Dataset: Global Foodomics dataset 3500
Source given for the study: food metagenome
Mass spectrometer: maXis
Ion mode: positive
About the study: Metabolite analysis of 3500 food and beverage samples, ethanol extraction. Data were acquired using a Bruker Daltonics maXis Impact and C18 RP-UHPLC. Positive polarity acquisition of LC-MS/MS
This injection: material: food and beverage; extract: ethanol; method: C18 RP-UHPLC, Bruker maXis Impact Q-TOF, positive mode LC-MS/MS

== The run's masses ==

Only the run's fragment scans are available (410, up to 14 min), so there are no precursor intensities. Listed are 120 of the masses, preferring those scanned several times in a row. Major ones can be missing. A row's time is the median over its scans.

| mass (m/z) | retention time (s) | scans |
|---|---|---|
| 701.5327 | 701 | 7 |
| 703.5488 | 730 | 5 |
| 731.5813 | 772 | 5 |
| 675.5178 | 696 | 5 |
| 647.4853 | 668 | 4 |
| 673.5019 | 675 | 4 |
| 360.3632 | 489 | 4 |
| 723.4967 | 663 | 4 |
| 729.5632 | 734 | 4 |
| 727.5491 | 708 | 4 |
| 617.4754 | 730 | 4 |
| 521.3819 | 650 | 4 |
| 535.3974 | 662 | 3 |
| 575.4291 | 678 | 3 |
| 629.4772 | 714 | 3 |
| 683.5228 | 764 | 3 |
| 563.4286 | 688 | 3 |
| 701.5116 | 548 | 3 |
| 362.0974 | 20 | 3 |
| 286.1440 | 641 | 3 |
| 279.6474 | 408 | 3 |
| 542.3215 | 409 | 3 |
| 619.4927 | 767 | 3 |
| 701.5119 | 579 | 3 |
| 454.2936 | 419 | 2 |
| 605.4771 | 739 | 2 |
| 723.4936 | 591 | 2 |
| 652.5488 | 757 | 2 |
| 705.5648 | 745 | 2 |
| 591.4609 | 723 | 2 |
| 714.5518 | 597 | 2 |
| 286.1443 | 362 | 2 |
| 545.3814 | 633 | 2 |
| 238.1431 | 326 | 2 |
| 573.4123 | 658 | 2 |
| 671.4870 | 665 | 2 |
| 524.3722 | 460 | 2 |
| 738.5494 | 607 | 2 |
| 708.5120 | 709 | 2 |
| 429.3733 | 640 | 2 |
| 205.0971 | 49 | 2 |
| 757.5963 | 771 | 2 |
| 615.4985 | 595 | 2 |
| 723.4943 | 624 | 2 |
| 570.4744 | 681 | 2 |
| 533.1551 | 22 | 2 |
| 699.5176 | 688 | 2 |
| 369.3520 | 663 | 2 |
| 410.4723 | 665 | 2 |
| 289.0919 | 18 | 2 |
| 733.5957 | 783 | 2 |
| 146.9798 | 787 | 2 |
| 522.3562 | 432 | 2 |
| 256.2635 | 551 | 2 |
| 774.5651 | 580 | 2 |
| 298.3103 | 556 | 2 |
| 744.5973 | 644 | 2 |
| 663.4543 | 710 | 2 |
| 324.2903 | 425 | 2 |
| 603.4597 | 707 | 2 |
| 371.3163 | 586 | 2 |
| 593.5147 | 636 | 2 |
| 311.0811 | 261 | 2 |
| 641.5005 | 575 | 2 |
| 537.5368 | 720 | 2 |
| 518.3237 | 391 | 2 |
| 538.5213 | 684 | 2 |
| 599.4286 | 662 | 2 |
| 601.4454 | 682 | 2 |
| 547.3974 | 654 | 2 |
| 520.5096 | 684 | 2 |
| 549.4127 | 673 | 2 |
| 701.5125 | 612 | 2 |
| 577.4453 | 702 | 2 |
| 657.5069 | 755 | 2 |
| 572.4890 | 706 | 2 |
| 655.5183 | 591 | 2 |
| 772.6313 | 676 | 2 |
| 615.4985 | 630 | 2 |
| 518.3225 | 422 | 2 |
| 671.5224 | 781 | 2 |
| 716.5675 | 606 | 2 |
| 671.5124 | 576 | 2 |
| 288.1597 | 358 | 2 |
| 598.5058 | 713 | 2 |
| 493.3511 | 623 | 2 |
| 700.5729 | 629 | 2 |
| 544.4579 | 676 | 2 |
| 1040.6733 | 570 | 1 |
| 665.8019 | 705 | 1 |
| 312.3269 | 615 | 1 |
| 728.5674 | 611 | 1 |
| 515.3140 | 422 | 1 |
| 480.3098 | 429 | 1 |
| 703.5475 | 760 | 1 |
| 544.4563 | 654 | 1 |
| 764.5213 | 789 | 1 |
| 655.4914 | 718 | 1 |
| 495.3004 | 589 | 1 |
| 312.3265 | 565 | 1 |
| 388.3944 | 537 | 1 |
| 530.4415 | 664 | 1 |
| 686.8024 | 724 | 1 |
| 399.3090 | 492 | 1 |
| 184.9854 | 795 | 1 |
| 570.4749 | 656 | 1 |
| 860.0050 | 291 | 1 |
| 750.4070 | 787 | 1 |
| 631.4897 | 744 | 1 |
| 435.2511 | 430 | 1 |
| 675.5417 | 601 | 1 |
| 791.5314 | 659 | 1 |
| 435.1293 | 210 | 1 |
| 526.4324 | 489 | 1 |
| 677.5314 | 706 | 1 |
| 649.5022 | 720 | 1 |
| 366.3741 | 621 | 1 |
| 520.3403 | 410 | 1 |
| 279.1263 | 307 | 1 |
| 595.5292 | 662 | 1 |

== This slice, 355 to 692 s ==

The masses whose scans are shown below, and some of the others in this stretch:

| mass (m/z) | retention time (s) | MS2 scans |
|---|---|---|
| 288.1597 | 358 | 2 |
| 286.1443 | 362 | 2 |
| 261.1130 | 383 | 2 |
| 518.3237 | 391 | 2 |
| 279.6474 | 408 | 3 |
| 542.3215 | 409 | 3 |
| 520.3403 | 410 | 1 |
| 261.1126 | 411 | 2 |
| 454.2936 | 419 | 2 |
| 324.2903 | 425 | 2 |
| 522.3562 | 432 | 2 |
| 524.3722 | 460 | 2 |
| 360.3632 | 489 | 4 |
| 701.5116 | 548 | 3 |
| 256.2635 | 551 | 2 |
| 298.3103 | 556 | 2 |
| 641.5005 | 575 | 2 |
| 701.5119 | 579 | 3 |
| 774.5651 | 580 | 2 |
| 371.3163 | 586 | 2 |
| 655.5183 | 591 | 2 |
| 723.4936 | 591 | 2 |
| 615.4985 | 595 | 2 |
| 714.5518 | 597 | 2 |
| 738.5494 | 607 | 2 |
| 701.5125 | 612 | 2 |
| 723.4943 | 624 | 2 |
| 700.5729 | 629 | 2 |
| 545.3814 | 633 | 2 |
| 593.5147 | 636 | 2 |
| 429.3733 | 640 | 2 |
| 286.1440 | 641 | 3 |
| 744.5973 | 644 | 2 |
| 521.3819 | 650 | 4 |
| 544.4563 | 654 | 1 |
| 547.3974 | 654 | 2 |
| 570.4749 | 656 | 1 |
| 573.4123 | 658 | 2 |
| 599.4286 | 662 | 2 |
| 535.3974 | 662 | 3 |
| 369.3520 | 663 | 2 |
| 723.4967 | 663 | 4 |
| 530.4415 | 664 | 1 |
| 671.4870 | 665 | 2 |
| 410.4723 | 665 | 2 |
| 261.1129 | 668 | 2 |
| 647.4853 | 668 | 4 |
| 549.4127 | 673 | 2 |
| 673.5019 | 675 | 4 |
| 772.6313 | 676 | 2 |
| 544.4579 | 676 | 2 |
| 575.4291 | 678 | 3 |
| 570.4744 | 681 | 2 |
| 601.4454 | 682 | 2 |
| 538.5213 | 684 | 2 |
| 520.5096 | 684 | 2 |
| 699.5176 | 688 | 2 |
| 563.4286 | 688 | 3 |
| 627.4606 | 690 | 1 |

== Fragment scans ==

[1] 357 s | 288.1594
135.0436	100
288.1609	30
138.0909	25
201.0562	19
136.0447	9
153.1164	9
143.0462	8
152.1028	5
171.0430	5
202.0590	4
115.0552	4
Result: Tentatively Piperanine, O=C(C=CCCc1ccc2c(c1)OCO2)N1CCCCC1 (C17H21NO3, [M+H]+). A better scan would help confirm this. (p = 0.56).
Assigned peaks:
- 288.1609 precursor
- 171.0430 C11H7O2+
- 138.0909 C8H12NO+
- 135.0436 C8H7O2+
Candidates for C17H21NO3 [M+H]+, with the chance of each:
- Piperanine, O=C(C=CCCc1ccc2c(c1)OCO2)N1CCCCC1 0.56
- none of these 0.44

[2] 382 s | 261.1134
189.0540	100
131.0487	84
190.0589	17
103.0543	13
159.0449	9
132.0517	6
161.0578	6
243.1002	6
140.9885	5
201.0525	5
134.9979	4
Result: C15H17O4+; most likely C15H16O4 as [M+H]+. No structure assigned. (p = 0.74).
Assigned peaks:
- 243.1002 C15H15O3+
- 189.0540 C11H9O3+
- 131.0487 C9H7O+
- 103.0543 C8H7+
Candidates, with the chance of each:
- Meranzin, COc1ccc2ccc(=O)oc2c1CC(O)C(C)(C)O as [M+H-H2O]+ 0.13
- Isomeranzin, COc1ccc2ccc(=O)oc2c1CC(=O)C(C)C as [M+H]+ 0.09
- Meranzin, COc1ccc2ccc(=O)oc2c1CC1OC1(C)C as [M+H]+ 0.08
- none of these 0.70

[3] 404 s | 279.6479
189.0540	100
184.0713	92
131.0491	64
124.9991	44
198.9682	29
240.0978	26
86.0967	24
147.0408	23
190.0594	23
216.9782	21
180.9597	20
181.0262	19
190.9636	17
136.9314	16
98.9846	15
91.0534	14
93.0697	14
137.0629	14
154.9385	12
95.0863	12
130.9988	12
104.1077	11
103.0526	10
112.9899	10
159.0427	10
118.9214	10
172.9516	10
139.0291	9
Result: Likely inorganic or metal-containing ion. A better scan would help confirm this. (p = 0.63)

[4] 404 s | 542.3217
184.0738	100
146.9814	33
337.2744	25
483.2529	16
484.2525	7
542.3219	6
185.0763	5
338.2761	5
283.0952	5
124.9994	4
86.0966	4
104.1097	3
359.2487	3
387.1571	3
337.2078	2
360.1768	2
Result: Ion formula probably C26H50NNaO7P+. (p = 0.87). Class: Glycerophospholipids.
Assigned peaks:
- 542.3219 precursor
- 337.2744 C21H37O3+
- 146.9814 C2H5NaO4P+

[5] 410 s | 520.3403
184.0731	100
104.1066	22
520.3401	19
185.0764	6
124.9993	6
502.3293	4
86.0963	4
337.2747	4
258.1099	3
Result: lysophosphatidylcholine; LPC 18:2; C26H50NO7P; [M+H]+.
Assigned peaks:
- 520.3401 precursor
- 502.3293 C26H49NO6P+
- 184.0731 C5H15NO4P+
- 124.9993 C2H6O4P+
- 104.1066 C5H14NO+

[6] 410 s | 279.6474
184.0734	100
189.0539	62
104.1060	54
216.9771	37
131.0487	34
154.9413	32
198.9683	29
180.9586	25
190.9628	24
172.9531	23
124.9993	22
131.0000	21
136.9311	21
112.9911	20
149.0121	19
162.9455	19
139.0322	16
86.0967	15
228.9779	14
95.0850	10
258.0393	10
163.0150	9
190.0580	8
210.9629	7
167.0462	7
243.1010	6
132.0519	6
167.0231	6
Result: Likely inorganic or metal-containing ion. A better scan would help confirm this. (p = 0.71)

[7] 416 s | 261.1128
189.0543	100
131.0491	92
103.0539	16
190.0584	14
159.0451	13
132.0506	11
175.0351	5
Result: C15H17O4+; most likely C15H16O4 as [M+H]+. No structure assigned. (p = 0.74). Class: Coumarins and derivatives.
Assigned peaks:
- 189.0543 C11H9O3+
- 131.0491 C9H7O+
- 103.0539 C8H7+
Candidates, with the chance of each:
- Meranzin, COc1ccc2ccc(=O)oc2c1CC(O)C(C)(C)O as [M+H-H2O]+ 0.13
- Isomeranzin, COc1ccc2ccc(=O)oc2c1CC(=O)C(C)C as [M+H]+ 0.09
- Meranzin, COc1ccc2ccc(=O)oc2c1CC1OC1(C)C as [M+H]+ 0.08
- none of these 0.70

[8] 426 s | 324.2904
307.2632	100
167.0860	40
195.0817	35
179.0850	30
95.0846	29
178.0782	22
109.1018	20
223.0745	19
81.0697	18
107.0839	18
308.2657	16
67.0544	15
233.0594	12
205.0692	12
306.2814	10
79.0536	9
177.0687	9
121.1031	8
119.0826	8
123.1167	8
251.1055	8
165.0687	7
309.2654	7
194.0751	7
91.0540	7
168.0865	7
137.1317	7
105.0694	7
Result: Ion formula C20H38NO2+; adduct and structure open.

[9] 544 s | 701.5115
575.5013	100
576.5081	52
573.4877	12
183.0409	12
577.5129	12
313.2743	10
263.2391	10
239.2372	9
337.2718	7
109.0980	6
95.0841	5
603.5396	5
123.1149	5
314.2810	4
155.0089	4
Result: C39H74O8P+; most likely C39H73O8P as [M+H]+. No structure assigned. (p = 0.99). Class: Glycerophospholipids.
Assigned peaks:
- 576.5081 C37H68O4+•
- 575.5013 C37H67O4+
- 573.4877 C37H65O4+
- 337.2718 C21H37O3+
- 313.2743 C19H37O3+
- 239.2372 C16H31O+
- 183.0409 C5H12O5P+

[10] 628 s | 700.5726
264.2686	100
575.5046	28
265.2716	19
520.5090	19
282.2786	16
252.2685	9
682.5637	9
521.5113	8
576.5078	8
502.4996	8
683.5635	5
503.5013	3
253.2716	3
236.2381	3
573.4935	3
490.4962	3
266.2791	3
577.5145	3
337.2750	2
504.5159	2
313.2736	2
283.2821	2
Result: hexosylceramide; HexCer 18:1;O2/16:0; C40H77NO8; [M+H]+.
Assigned peaks:
- 682.5637 C40H76NO7+
- 575.5046 C37H67O4+
- 520.5090 C34H66NO2+
- 502.4996 C34H64NO+
- 282.2786 C18H36NO+
- 264.2686 C18H34N+
- 252.2685 C17H34N+

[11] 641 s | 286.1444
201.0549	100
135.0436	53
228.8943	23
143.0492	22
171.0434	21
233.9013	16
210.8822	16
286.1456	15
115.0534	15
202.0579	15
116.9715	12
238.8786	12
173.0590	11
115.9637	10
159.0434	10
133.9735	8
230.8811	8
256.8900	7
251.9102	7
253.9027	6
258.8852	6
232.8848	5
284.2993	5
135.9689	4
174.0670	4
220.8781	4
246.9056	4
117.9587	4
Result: Ion formula C17H20NO3+; adduct and structure open. (p = 1.00). Class: Benzodioxoles.
Assigned peaks:
- 286.1456 precursor
- 201.0549 C12H9O3+
- 173.0590 C11H9O2+
- 171.0434 C11H7O2+
- 159.0434 C10H7O2+
- 143.0492 C10H7O+
- 135.0436 C8H7O2+
- 115.0534 C9H7+

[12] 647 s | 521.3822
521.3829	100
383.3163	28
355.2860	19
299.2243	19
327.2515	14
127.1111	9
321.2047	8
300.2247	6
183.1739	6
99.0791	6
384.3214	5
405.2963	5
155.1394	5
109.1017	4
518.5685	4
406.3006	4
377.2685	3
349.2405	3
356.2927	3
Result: C29H54NaO6+; most likely C29H54O6 as [M+Na]+. No structure assigned. (p = 1.00). Class: Glycerolipids.
Assigned peaks:
- 521.3829 precursor
- 405.2963 C23H42NaO4+
- 383.3163 C23H43O4+
- 321.2047 C17H30NaO4+
- 183.1739 C12H23O+
- 127.1111 C8H15O+
- 109.1017 C8H13+

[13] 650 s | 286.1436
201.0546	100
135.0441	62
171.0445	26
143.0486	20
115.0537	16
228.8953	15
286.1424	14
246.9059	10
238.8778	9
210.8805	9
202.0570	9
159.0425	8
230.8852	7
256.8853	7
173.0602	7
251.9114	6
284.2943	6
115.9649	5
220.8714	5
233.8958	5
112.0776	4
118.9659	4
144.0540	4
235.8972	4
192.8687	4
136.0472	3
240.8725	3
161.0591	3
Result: Ion formula C17H20NO3+; adduct and structure open. (p = 1.00). Class: Benzodioxoles.
Assigned peaks:
- 286.1424 precursor
- 201.0546 C12H9O3+
- 173.0602 C11H9O2+
- 171.0445 C11H7O2+
- 143.0486 C10H7O+
- 135.0441 C8H7O2+
- 115.0537 C9H7+

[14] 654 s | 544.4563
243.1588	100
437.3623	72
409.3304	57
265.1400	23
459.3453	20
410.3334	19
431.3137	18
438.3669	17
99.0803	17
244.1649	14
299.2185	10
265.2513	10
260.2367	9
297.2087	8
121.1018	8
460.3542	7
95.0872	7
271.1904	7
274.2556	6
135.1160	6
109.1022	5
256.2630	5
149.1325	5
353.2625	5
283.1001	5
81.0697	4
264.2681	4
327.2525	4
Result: Ion formula probably C31H62NO6+.

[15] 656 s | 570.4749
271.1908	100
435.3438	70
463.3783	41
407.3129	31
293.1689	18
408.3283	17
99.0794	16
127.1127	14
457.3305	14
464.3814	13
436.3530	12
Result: Ion formula probably C33H64NO6+.

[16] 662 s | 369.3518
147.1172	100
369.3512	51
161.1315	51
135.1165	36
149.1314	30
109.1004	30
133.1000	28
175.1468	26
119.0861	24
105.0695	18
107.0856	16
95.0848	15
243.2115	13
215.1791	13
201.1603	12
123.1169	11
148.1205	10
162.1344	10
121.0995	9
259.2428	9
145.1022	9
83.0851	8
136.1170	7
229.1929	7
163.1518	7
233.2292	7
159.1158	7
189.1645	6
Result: Ion formula C27H45+; adduct and structure open. (p = 1.00). Class: Steroids and steroid derivatives.
Assigned peaks:
- 369.3512 precursor
- 259.2428 C19H31+
- 243.2115 C18H27+
- 215.1791 C16H23+
- 175.1468 C13H19+
- 161.1315 C12H17+
- 159.1158 C12H15+
- 149.1314 C11H17+
- 147.1172 C11H15+
- 135.1165 C10H15+
- 133.1000 C10H13+
- 123.1169 C9H15+
- 119.0861 C9H11+
- 109.1004 C8H13+
- 107.0856 C8H11+
- 105.0695 C8H9+
- 95.0848 C7H11+
- 83.0851 C6H11+

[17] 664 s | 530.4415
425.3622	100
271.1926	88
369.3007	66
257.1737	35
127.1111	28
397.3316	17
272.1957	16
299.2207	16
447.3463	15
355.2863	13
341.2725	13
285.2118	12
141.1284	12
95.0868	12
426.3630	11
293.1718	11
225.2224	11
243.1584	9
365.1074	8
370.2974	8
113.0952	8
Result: Ion formula probably C30H60NO6+. (p = 0.89). Class: Glycerolipids.
Assigned peaks:
- 425.3622 C26H49O4+
- 397.3316 C24H45O4+
- 369.3007 C22H41O4+
- 299.2207 C17H31O4+
- 271.1926 C18H25NO+•
- 257.1737 C14H25O4+
- 243.1584 C13H23O4+
- 127.1111 C8H15O+
- 113.0952 C7H13O+

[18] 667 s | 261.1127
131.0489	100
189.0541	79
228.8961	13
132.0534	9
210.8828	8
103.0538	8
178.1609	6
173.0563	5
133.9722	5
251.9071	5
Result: C15H17O4+; most likely C15H16O4 as [M+H]+. No structure assigned. (p = 0.71). Class: Coumarins and derivatives.
Assigned peaks:
- 189.0541 C11H9O3+
- 131.0489 C9H7O+
- 103.0538 C8H7+
Candidates, with the chance of each:
- Meranzin, COc1ccc2ccc(=O)oc2c1CC(O)C(C)(C)O as [M+H-H2O]+ 0.13
- Isomeranzin, COc1ccc2ccc(=O)oc2c1CC(=O)C(C)C as [M+H]+ 0.09
- Meranzin, COc1ccc2ccc(=O)oc2c1CC1OC1(C)C as [M+H]+ 0.08
- none of these 0.70

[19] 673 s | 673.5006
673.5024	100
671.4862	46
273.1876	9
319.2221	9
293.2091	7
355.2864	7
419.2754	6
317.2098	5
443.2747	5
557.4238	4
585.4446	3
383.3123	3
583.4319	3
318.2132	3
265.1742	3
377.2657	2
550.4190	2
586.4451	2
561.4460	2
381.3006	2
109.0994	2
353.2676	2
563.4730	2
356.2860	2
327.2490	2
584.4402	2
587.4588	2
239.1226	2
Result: Ion formula probably C39H70NaO7+. A better scan would help confirm this.

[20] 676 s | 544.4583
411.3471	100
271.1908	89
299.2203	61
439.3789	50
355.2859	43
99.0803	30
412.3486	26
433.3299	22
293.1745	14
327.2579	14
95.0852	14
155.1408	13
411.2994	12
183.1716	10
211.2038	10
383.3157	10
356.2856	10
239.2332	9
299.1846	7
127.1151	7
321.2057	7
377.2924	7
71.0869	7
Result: C31H62NO6+; most likely C31H58O6 as [M+NH4]+. No structure assigned. (p = 0.98). Class: Glycerolipids.
Assigned peaks:
- 439.3789 C27H51O4+
- 411.3471 C25H47O4+
- 383.3157 C23H43O4+
- 299.2203 C17H31O4+
- 299.1846 C16H27O5+
- 293.1745 C17H25O4+
- 271.1908 C15H27O4+
- 99.0803 C6H11O+
- 95.0852 C7H11+

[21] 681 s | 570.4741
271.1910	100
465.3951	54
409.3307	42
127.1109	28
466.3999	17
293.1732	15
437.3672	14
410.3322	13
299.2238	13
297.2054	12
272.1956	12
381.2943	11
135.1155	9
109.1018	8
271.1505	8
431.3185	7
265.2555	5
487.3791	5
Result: Ion formula C33H64NO6+; adduct and structure open. (p = 0.99). Class: Glycerolipids.
Assigned peaks:
- 409.3307 C25H45O4+
- 299.2238 C20H29NO+•
- 297.2054 C17H29O4+
- 293.1732 C17H25O4+
- 271.1910 C15H27O4+
- 127.1109 C8H15O+
- 109.1018 C8H13+

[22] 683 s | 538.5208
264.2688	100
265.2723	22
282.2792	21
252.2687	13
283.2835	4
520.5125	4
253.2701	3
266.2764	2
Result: The fragments point to ceramide: Cer 18:1;O2/16:0, C34H67NO3, [M+H]+.
Assigned peaks:
- 282.2792 C18H36NO+
- 264.2688 C18H34N+
- 252.2687 C17H34N+

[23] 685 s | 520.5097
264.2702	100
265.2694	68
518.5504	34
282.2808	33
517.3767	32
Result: Comes out with scan 22, and together they fit one molecule, C34H67NO3, as [M+H]+ there and [M+H-H2O]+ here. The fragments point to ceramide: Cer 18:1;O2/16:0, C34H67NO3, [M+H-H2O]+. Double-bond positions are not determined.

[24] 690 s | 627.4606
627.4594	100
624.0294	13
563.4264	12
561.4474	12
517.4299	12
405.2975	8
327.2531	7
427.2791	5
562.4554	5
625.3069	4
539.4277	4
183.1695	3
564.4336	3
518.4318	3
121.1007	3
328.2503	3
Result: Ion formula C37H64NaO6+; adduct and structure open. (p = 0.96). Class: Glycerolipids.
Assigned peaks:
- 627.4594 precursor
- 427.2791 C25H40NaO4+
- 327.2531 C19H35O4+
- 121.1007 C9H13+

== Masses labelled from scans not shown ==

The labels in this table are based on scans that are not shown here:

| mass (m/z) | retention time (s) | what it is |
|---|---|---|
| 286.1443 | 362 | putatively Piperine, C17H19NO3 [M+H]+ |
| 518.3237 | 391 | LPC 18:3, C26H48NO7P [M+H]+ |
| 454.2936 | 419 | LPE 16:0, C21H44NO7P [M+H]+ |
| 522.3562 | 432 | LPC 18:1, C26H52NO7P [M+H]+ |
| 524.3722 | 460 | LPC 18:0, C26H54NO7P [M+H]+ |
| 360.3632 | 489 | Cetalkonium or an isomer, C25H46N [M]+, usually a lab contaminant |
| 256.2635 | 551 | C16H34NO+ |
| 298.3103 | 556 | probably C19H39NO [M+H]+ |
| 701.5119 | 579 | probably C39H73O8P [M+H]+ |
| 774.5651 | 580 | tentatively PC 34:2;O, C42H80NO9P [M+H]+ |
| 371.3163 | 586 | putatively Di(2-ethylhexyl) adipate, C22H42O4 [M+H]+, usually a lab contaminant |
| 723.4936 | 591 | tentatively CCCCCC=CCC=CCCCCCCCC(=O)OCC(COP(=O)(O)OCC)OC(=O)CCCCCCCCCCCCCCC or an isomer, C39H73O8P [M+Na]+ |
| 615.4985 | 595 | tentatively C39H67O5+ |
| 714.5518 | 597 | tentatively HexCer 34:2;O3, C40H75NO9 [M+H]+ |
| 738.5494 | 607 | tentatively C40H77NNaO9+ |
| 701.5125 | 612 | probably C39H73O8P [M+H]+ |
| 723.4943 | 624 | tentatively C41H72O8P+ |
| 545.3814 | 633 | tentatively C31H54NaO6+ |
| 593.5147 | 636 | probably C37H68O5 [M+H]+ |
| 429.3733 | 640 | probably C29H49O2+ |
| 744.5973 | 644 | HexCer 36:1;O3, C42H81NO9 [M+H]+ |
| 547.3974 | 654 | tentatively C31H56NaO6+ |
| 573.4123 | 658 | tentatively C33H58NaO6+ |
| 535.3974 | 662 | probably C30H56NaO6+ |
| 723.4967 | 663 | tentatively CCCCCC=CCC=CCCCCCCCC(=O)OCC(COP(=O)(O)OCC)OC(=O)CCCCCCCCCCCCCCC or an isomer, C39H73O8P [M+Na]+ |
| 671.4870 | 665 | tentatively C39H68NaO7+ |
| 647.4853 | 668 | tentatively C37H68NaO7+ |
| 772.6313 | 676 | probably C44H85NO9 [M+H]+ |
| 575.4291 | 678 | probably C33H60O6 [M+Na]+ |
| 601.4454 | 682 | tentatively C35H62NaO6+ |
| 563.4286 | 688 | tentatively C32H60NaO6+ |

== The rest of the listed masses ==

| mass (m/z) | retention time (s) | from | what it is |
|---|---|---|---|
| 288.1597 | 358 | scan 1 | tentatively Piperanine, C17H21NO3 [M+H]+ |
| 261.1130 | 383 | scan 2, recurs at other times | probably C15H16O4 [M+H]+ (perhaps background, or a peak's tail) |
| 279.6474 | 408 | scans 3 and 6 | probably an inorganic or metal-containing ion |
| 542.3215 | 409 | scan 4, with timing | probably [M+Na]+ of the molecule that gives 520.3403 (LPC 18:2) |
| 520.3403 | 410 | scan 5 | LPC 18:2, C26H50NO7P [M+H]+ |
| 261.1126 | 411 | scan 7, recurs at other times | probably C15H16O4 [M+H]+ (perhaps background, or a peak's tail) |
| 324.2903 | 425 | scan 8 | probably C20H38NO2+ |
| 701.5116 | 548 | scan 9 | probably C39H73O8P [M+H]+ |
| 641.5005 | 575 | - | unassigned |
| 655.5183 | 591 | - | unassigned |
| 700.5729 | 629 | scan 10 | HexCer 18:1;O2/16:0, C40H77NO8 [M+H]+ |
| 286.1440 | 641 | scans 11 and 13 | C17H20NO3+ |
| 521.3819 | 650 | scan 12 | probably C29H54O6 [M+Na]+ |
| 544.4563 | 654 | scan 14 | tentatively C31H62NO6+ |
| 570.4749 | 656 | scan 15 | tentatively C33H64NO6+ |
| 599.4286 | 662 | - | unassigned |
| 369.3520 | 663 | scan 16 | C27H45+ |
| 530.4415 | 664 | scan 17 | tentatively C30H60NO6+ |
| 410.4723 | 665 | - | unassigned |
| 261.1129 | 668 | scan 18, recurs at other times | probably C15H16O4 [M+H]+ (perhaps background, or a peak's tail) |
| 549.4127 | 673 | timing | probably [M+Na]+ of the molecule that gives 544.4579 (C31H58O6) |
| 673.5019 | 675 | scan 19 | tentatively C39H70NaO7+ |
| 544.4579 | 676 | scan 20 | probably C31H58O6 [M+NH4]+ |
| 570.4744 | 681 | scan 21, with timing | probably [M+NH4]+ of the molecule that gives 575.4291 (C33H60O6) |
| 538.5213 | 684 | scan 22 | Cer 18:1;O2/16:0, C34H67NO3 [M+H]+ |
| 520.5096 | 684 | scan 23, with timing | probably [M+H-H2O]+ of the molecule that gives 538.5213 (Cer 18:1;O2/16:0) |
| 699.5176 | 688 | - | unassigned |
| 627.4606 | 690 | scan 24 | C37H64NaO6+ |

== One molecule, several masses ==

- At 410 s, 2 masses probably come from one molecule, LPC 18:2 (C26H50NO7P): 520.3403 [M+H]+ and 542.3215 [M+Na]+.
- At 676 s, 2 masses probably come from one molecule, C31H58O6: 544.4579 [M+NH4]+ and 549.4127 [M+Na]+.
- At 678 s, 2 masses probably come from one molecule, C33H60O6: 575.4291 [M+Na]+ and 570.4744 [M+NH4]+.
- At 684 s, 2 masses probably come from one molecule, Cer 18:1;O2/16:0 (C34H67NO3): 538.5213 [M+H]+ and 520.5096 [M+H-H2O]+.